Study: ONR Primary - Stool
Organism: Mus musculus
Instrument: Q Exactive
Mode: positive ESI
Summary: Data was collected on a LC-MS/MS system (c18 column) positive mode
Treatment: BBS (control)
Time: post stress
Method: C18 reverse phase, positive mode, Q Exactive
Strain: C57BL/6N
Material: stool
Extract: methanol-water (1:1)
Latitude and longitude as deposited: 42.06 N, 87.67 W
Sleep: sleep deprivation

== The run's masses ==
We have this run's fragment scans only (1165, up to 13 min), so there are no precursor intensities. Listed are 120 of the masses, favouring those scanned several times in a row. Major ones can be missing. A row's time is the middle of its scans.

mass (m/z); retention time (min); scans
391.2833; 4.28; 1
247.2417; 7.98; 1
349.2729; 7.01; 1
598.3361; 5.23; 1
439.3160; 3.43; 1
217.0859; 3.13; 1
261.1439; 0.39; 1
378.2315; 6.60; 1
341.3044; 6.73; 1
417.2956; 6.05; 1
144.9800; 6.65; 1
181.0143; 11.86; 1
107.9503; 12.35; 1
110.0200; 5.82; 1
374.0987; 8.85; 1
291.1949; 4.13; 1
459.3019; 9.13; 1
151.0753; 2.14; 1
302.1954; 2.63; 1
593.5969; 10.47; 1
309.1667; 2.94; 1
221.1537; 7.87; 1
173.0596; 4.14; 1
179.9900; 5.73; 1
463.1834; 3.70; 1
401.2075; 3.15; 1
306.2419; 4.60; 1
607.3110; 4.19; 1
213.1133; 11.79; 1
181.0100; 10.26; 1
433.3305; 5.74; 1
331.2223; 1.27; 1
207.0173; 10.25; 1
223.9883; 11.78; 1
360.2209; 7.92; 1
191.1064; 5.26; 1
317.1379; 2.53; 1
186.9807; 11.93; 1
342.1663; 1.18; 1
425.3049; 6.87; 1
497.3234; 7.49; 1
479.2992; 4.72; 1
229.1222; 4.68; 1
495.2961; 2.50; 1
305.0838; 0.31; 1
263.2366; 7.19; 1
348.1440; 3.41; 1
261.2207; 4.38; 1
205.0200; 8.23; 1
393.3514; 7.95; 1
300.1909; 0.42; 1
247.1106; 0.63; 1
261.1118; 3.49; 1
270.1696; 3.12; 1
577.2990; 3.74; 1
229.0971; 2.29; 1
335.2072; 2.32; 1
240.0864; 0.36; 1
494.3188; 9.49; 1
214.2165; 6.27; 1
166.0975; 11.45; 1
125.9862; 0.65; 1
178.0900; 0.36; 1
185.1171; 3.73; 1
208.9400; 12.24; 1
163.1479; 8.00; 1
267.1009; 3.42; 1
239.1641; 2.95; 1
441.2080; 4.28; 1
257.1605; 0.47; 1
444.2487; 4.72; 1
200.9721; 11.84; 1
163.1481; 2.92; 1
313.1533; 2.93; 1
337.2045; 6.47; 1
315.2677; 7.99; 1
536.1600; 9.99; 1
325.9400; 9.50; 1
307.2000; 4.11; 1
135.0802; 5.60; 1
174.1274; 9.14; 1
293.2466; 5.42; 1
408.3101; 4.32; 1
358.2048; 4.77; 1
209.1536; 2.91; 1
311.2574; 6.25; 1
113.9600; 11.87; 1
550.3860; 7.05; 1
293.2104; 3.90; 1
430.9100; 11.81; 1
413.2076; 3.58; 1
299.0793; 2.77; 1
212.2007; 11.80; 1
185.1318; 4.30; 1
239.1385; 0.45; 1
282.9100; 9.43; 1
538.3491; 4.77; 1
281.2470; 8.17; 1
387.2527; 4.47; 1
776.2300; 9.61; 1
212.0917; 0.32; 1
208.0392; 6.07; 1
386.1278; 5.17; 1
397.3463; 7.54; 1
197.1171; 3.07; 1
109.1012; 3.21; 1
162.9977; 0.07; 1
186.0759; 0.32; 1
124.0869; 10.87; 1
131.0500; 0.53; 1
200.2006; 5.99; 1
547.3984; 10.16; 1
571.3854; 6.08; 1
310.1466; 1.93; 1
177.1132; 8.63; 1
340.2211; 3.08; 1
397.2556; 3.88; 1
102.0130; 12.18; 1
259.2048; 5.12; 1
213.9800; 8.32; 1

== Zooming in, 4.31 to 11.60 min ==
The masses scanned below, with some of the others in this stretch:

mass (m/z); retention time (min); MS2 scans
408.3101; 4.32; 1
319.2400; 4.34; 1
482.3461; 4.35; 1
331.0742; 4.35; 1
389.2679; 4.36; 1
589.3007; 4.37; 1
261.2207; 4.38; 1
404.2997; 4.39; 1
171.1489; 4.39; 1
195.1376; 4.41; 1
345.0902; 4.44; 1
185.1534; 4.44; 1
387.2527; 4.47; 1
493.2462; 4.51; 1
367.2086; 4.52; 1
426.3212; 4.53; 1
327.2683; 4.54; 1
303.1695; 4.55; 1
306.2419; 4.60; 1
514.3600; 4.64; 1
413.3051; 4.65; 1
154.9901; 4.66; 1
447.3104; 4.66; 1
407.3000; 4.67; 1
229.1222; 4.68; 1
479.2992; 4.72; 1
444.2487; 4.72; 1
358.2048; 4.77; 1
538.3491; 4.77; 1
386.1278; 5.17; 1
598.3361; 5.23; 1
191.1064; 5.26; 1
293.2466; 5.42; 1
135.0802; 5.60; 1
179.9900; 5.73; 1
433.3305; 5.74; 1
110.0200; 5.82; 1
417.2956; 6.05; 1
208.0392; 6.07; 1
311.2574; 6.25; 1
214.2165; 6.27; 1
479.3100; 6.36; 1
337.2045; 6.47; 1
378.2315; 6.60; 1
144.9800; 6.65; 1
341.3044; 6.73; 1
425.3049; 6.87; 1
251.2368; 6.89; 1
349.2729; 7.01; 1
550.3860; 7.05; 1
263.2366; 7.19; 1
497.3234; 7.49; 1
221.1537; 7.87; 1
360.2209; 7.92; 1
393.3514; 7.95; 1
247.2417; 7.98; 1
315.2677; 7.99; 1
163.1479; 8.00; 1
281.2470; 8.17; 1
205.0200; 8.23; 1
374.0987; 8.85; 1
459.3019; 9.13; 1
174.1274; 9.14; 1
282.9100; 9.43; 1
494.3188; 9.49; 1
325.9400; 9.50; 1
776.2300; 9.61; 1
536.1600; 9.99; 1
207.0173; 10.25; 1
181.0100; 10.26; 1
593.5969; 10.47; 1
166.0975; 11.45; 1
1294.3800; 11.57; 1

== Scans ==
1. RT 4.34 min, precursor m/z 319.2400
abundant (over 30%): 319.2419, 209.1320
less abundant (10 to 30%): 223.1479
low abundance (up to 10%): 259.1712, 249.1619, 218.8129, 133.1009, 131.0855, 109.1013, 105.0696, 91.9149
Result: Best ion formula, uncertain: C24H31+. This scan alone may not settle the call. Estimated probability 0.71.
Peaks: 105.0696: C8H9+; 109.1013: C8H13+; 131.0855: C10H11+; 133.1009: C10H13+; 209.1320: C16H17+; 223.1479: C17H19+ loss of C7H12; 319.2419: C24H31+ precursor

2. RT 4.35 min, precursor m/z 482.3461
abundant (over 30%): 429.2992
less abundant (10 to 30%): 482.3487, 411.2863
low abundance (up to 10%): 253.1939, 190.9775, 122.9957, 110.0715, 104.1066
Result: Likely formula C27H44O6 ([M+NH4]+, ion C27H48NO6+). Estimated probability 0.89. Class: Steroids and steroid derivatives. This scan alone may not settle the call.
Peaks: 253.1939: C19H25+; 429.2992: C27H41O4+ loss of 2 H2O + NH3; 482.3487: C27H48NO6+ precursor
Chance of each structure for C27H44O6 [M+NH4]+: Ecdysone, CC(C(O)CCC(C)(C)O)C1CCC2(O)C3=CC(=O)C4CC(O)C(O)CC4(C)C3CCC12C 12%; CC(=CCCC(C)C1CCC2C3C(O)C(O)C4CC(O)CCC4(C)C3CC(O)C12C)C(=O)O 3%; CC(CCCC(C)C1CCC2C3C(CCC12C)C1(C)CCC(O)(O)CC1=CC3(O)O)C(=O)O 3%; not listed 82%

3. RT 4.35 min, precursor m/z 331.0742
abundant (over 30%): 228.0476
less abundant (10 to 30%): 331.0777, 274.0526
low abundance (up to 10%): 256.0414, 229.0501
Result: Best ion formula, uncertain: C16H15N2O4S+. Estimated probability 0.70. Class: Carboxylic acids and derivatives.
Peaks: 228.0476: C13H10NOS+; 256.0414: C14H10NO2S+ loss of C2H5NO2; 274.0526: C14H12NO3S+ loss of C2H3NO; 331.0777: C16H15N2O4S+ precursor
Chance of each structure for C16H14N2O4S [M+H]+: CC(C(=O)NCC(=O)O)c1ccc2oc(-c3cccs3)nc2c1 (in silico) 12%; not listed 88%

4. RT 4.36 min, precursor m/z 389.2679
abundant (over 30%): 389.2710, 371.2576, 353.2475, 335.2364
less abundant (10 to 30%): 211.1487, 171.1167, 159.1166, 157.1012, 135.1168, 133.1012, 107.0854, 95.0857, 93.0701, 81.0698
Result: Likely formula C24H40O6 ([M+H-2H2O]+, ion C24H37O4+). Estimated probability 0.80. Class: Steroids and steroid derivatives.
Peaks: 81.0698: C6H9+; 93.0701: C7H9+; 95.0857: C7H11+; 107.0854: C8H11+; 133.1012: C10H13+; 135.1168: C10H15+; 157.1012: C12H13+; 159.1166: C12H15+; 171.1167: C13H15+; 211.1487: C16H19+; 335.2364: C24H31O+ loss of 3 H2O; 353.2475: C24H33O2+ loss of 2 H2O; 371.2576: C24H35O3+ loss of H2O; 389.2710: C24H37O4+ precursor
Chance of each structure: 3beta,7alpha,12alpha-Trihydroxychol-5-en-24-oic Acid, CC(CCC(=O)O)C1CCC2C3C(O)C=C4CC(O)CCC4(C)C3CC(O)C12C as [M+H-H2O]+ 11%; CC(CCC(=O)O)C1CCC2C3C(O)C(O)C4CC(O)CCC4(C)C3CC(O)C12C as [M+H-2H2O]+ 5%; CC(CCC(=O)O)C1CCC2C3C(=O)C(O)C4CC(O)CCC4(C)C3CCC12C as [M+H-H2O]+ 4%; not listed 80%

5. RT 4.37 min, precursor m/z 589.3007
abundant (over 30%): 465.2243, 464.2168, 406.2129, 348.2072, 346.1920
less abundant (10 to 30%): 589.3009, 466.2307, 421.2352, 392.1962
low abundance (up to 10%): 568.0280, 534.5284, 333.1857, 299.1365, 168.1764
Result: Likely formula C33H40N4O6 ([M+H]+, ion C33H41N4O6+). Estimated probability 0.83. Class: Tetrapyrroles and derivatives.
Peaks: 333.1857: C23H25O2+; 346.1920: C22H24N3O+; 348.2072: C22H26N3O+; 392.1962: C23H26N3O3+; 406.2129: C24H28N3O3+; 464.2168: C26H30N3O5+; 465.2243: C26H31N3O5+•; 589.3009: C33H41N4O6+ precursor
Chance of each structure for C33H40N4O6 [M+H]+: CC=C1C(=CC2=NC(=Cc3[nH]c(CC4NC(=O)C(CC)=C4C)c(C)c3CCC(=O)O)C(CCC(=O)O)=C2C)NC(=O)C1C (in silico) 13%; not listed 87%

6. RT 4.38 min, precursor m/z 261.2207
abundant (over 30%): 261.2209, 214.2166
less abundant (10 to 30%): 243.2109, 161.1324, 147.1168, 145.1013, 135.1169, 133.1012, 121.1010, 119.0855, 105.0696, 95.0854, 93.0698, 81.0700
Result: Ion formula C18H29O+; adduct and structure open. Estimated probability 1.00.
Peaks: 81.0700: C6H9+; 93.0698: C7H9+; 95.0854: C7H11+; 105.0696: C8H9+; 119.0855: C9H11+; 121.1010: C9H13+; 133.1012: C10H13+; 135.1169: C10H15+; 145.1013: C11H13+; 147.1168: C11H15+; 161.1324: C12H17+; 243.2109: C18H27+ loss of H2O; 261.2209: C18H29O+ precursor

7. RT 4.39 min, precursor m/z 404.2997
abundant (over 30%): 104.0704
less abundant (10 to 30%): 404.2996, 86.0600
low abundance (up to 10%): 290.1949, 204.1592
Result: Best ion formula, uncertain: C21H42NO6+. This ion alone may not settle the call. Estimated probability 0.59.
Peaks: 204.1592: C10H22NO3+; 404.2996: C21H42NO6+ precursor

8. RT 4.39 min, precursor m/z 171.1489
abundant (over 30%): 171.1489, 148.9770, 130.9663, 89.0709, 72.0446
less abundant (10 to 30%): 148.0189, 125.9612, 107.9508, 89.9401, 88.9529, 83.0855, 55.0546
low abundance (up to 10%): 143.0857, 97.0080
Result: [M+H]+ of C9H18N2O; best candidate, uncertain: 3-Cyclohexyl-1,1-dimethylurea, CN(C)C(=O)NC1CCCCC1.

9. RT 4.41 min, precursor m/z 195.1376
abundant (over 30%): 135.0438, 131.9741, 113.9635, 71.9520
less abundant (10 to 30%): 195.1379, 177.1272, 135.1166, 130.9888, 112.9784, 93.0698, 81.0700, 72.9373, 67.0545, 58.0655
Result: Likely formula C12H18O2 ([M+H]+, ion C12H19O2+). Much of the strong signal is not assigned to this ion.

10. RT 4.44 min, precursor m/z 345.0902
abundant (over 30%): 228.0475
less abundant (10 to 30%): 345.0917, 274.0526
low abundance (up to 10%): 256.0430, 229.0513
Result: Likely formula C17H16N2O4S ([M+H]+, ion C17H17N2O4S+). This scan alone may not settle the call. Estimated probability 0.75.
Peaks: 228.0475: C13H10NOS+; 274.0526: C14H12NO3S+ loss of C3H5NO; 345.0917: C17H17N2O4S+ precursor

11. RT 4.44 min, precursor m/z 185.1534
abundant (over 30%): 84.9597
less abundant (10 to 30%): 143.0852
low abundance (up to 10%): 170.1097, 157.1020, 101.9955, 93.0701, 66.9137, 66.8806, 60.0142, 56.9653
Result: Best ion formula, uncertain: C11H21O2+. Much of the strong signal is not assigned to this ion.

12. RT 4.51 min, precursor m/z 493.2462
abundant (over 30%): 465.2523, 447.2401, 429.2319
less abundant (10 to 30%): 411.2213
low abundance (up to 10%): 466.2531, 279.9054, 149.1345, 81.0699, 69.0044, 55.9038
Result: Mass differences fit CO to 465.2523, CH2O2 to 447.2401, CH2O2 + H2O to 429.2319. Formula candidates: C26H38ClN2O5+, score 0.26. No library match.

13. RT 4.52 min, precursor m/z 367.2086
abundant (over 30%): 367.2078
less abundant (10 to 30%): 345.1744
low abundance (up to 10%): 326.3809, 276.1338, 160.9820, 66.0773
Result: Best ion formula, uncertain: C18H32NaO6+. This scan alone may not settle the call.

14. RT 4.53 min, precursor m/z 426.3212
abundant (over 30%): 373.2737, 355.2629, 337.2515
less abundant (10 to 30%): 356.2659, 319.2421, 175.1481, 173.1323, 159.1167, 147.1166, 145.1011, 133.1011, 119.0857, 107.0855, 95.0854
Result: [M+NH4]+ of C24H40O5, probably Muricholic acid, CC(CCC(=O)O)C1CCC2C3C(O)C(O)C4CC(O)CCC4(C)C3CCC12C. Estimated probability 0.72. Class: Steroids and steroid derivatives.
Peaks: 95.0854: C7H11+; 107.0855: C8H11+; 119.0857: C9H11+; 133.1011: C10H13+; 145.1011: C11H13+; 147.1166: C11H15+; 159.1167: C12H15+; 173.1323: C13H17+; 175.1481: C13H19+; 337.2515: C24H33O+; 355.2629: C24H35O2+; 373.2737: C24H37O3+ loss of 2 H2O + NH3
Chance of each structure for C24H40O5 [M+NH4]+: Muricholic acid, CC(CCC(=O)O)C1CCC2C3C(O)C(O)C4CC(O)CCC4(C)C3CCC12C 72%; CC(CCC(=O)O)C1CCC2C3C(O)CC4CC(O)CCC4(C)C3C(O)CC12C 5%; not listed 23%

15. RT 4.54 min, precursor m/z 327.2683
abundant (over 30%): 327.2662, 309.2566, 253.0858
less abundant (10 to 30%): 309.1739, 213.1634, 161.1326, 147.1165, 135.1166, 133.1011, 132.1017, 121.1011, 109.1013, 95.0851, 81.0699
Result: By mass alone: 161.1326 C12H17+, 147.1165 C11H15+, 135.1166 C10H15+, 133.1011 C10H13+, 121.1011 C9H13+, 109.1013 C8H13+, 95.0851 C7H11+, 81.0699 C6H9+. Formula: undetermined. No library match.

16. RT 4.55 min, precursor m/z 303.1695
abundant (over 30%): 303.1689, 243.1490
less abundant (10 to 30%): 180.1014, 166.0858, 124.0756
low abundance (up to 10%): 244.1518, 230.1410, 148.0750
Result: Tentatively CCC1=C(C)C(=O)NC1=Cc1[nH]c(C)c(CCC(=O)O)c1C or a related isomer (C17H22N2O3, [M+H]+). Estimated probability 0.52. Class: Tetrapyrroles and derivatives.
Peaks: 124.0756: C7H10NO+; 148.0750: C9H10NO+; 166.0858: C9H12NO2+; 180.1014: C10H14NO2+; 243.1490: C15H19N2O+ loss of C2H4O2; 303.1689: C17H23N2O3+ precursor
Chance of each structure for C17H22N2O3 [M+H]+: CCC1=C(C)C(=O)NC1=Cc1[nH]c(C)c(CCC(=O)O)c1C 29%; CCC1=C(CC)C(=Cc2[nH]cc(CCC(=O)O)c2C)NC1=O 5%; CCC1=C(C)C(=O)NC1=Cc1cc(C)c(CCCC(=O)O)[nH]1 4%; not listed 62%

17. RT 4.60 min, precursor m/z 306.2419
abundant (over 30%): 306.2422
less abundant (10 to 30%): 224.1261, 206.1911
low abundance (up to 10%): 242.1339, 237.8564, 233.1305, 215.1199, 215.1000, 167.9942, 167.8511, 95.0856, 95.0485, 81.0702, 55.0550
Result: Ion formula C19H32NO2+; adduct and structure open. This scan alone may not settle the call.

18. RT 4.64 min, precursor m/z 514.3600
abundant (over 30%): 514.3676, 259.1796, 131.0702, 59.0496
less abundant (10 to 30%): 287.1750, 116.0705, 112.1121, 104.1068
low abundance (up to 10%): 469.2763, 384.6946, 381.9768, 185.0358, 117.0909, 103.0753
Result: Best ion formula, uncertain: C24H52NO10+. Estimated probability 0.82.
Peaks: 59.0496: C3H7O+; 103.0753: C5H11O2+; 117.0909: C6H13O2+; 131.0702: C6H11O3+

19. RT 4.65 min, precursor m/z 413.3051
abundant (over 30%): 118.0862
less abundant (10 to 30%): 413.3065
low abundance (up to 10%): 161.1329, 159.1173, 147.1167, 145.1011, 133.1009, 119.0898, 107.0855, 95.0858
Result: Best ion formula, uncertain: C27H41O3+. This ion alone may not settle the call. Much of the strong signal is not assigned to this ion.

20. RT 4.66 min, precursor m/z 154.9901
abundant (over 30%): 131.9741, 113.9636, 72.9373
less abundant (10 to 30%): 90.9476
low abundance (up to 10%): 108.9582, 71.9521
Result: Reads as inorganic or metal-containing ion. Estimated probability 0.80.

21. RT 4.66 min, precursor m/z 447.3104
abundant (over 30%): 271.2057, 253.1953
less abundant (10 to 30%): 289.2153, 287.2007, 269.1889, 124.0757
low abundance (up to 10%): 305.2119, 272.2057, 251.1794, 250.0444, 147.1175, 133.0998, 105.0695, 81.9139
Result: Likely formula C27H42O5 ([M+H]+, ion C27H43O5+). Estimated probability 0.83. Class: Steroids and steroid derivatives.
Peaks: 105.0695: C8H9+; 147.1175: C11H15+; 253.1953: C19H25+; 269.1889: C19H25O+; 271.2057: C19H27O+; 287.2007: C19H27O2+; 289.2153: C19H29O2+; 305.2119: C19H29O3+

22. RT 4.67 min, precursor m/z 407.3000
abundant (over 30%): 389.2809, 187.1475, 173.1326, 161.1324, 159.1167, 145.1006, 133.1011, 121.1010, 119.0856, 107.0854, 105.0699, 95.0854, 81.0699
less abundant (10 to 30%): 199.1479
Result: Formula candidates: C21H43O7+, score 0.76. Top candidate: [M+H]+ of C21H42O7. Under C21H43O7+: fragments: 199.1479 C15H19+, 187.1475 C14H19+, 173.1326 C13H17+, 161.1324 C12H17+, 159.1167 C12H15+, 145.1006 C11H13+, 133.1011 C10H13+, 121.1010 C9H13+, 119.0856 C9H11+, 107.0854 C8H11+, 105.0699 C8H9+, 95.0854 C7H11+, 81.0699 C6H9+. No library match.

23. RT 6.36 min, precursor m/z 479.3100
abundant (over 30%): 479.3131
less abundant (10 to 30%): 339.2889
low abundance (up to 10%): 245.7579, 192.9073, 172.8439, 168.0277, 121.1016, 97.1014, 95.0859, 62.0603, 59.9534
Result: Best ion formula, uncertain: C26H43N2O6+. Estimated probability 0.66.
Peaks: 62.0603: C2H8NO+; 95.0859: C7H11+; 97.1014: C7H13+; 121.1016: C9H13+; 339.2889: C21H39O3+; 479.3131: C26H43N2O6+ precursor
Chance of each structure for C26H42N2O6 [M+H]+: (2,4-dinitrophenyl) icosanoate, CCCCCCCCCCCCCCCCCCCC(=O)Oc1ccc([N+](=O)[O-])cc1[N+](=O)[O-] 11%; not listed 89%

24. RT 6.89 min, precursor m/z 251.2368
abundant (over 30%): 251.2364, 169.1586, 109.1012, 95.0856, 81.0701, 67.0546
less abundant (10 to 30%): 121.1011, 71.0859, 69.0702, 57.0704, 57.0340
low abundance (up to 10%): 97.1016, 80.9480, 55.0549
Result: Likely formula C17H30O ([M+H]+, ion C17H31O+). Estimated probability 0.84. Class: Organooxygen compounds.
Peaks: 55.0549: C4H7+; 57.0340: C3H5O+; 57.0704: C4H9+; 67.0546: C5H7+; 69.0702: C5H9+; 71.0859: C5H11+; 81.0701: C6H9+; 95.0856: C7H11+; 97.1016: C7H13+; 109.1012: C8H13+; 121.1011: C9H13+; 169.1586: C11H21O+ loss of C6H10; 251.2364: C17H31O+ precursor
Chance of each structure for C17H30O [M+H]+: CCCCCCCCC(=O)C=CC1CCCCC1 (in silico) 11%; not listed 89%

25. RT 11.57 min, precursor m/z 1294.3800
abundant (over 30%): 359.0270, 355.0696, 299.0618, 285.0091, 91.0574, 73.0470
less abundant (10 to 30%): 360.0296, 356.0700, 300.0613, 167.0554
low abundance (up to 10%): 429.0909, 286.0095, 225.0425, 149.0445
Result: Reads as siloxane background ion. Estimated probability 0.95.

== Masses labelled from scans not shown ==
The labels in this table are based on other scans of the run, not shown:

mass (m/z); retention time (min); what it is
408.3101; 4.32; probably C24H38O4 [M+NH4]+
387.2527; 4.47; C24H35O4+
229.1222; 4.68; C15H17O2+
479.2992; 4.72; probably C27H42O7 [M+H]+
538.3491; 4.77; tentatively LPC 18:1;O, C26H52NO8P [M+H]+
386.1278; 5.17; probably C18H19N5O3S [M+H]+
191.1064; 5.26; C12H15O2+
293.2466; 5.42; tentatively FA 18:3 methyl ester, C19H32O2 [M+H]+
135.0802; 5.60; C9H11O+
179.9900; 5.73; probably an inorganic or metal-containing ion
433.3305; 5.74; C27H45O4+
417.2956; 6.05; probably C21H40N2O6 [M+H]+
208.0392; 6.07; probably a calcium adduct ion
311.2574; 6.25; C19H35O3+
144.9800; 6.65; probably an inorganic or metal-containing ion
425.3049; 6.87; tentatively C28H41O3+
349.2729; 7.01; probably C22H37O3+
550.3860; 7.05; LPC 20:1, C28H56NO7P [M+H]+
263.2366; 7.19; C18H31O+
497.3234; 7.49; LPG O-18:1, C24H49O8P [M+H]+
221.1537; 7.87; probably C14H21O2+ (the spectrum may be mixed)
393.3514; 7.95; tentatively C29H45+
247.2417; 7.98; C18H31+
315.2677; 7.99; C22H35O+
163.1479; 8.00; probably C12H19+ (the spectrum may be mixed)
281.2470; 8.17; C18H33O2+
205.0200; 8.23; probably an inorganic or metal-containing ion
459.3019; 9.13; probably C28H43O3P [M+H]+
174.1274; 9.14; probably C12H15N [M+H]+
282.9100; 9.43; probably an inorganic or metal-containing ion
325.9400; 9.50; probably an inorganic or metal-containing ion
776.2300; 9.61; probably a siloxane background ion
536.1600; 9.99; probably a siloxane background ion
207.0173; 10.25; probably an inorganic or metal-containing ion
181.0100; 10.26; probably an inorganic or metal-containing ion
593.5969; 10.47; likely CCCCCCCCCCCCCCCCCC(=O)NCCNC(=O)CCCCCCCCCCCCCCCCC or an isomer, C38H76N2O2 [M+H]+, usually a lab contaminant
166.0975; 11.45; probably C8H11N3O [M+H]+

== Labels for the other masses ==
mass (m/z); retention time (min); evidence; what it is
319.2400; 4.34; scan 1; tentatively C24H31+
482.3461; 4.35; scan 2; probably C27H44O6 [M+NH4]+
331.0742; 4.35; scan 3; tentatively C16H15N2O4S+
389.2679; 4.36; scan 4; probably C24H40O6 [M+H-2H2O]+
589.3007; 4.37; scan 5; probably C33H40N4O6 [M+H]+
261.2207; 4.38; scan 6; C18H29O+
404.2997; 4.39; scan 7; tentatively C21H42NO6+
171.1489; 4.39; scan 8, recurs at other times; tentatively 3-Cyclohexyl-1,1-dimethylurea, C9H18N2O [M+H]+ (perhaps background, or a peak's tail)
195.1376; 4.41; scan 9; probably C12H18O2 [M+H]+ (the spectrum may be mixed)
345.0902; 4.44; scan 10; probably C17H16N2O4S [M+H]+
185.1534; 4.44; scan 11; tentatively C11H21O2+ (the spectrum may be mixed)
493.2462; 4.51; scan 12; no label
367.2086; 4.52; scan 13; tentatively C18H32NaO6+
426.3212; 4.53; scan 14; likely Muricholic acid, C24H40O5 [M+NH4]+
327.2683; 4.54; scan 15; no label
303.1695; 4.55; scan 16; tentatively CCC1=C(C)C(=O)NC1=Cc1[nH]c(C)c(CCC(=O)O)c1C or an isomer, C17H22N2O3 [M+H]+
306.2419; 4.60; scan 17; probably C19H32NO2+
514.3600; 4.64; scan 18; tentatively C24H52NO10+
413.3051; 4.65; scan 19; tentatively C27H41O3+ (the spectrum may be mixed)
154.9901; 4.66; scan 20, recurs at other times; probably an inorganic or metal-containing ion (perhaps background, or a peak's tail)
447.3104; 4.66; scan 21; probably C27H42O5 [M+H]+
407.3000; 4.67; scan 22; no label
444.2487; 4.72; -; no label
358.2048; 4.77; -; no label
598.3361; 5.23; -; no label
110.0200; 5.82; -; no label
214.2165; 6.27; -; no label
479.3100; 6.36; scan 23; tentatively C26H43N2O6+
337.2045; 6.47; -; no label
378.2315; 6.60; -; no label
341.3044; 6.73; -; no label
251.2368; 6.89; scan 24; probably C17H30O [M+H]+
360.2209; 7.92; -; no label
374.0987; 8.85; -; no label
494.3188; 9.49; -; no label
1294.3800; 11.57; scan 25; probably a siloxane background ion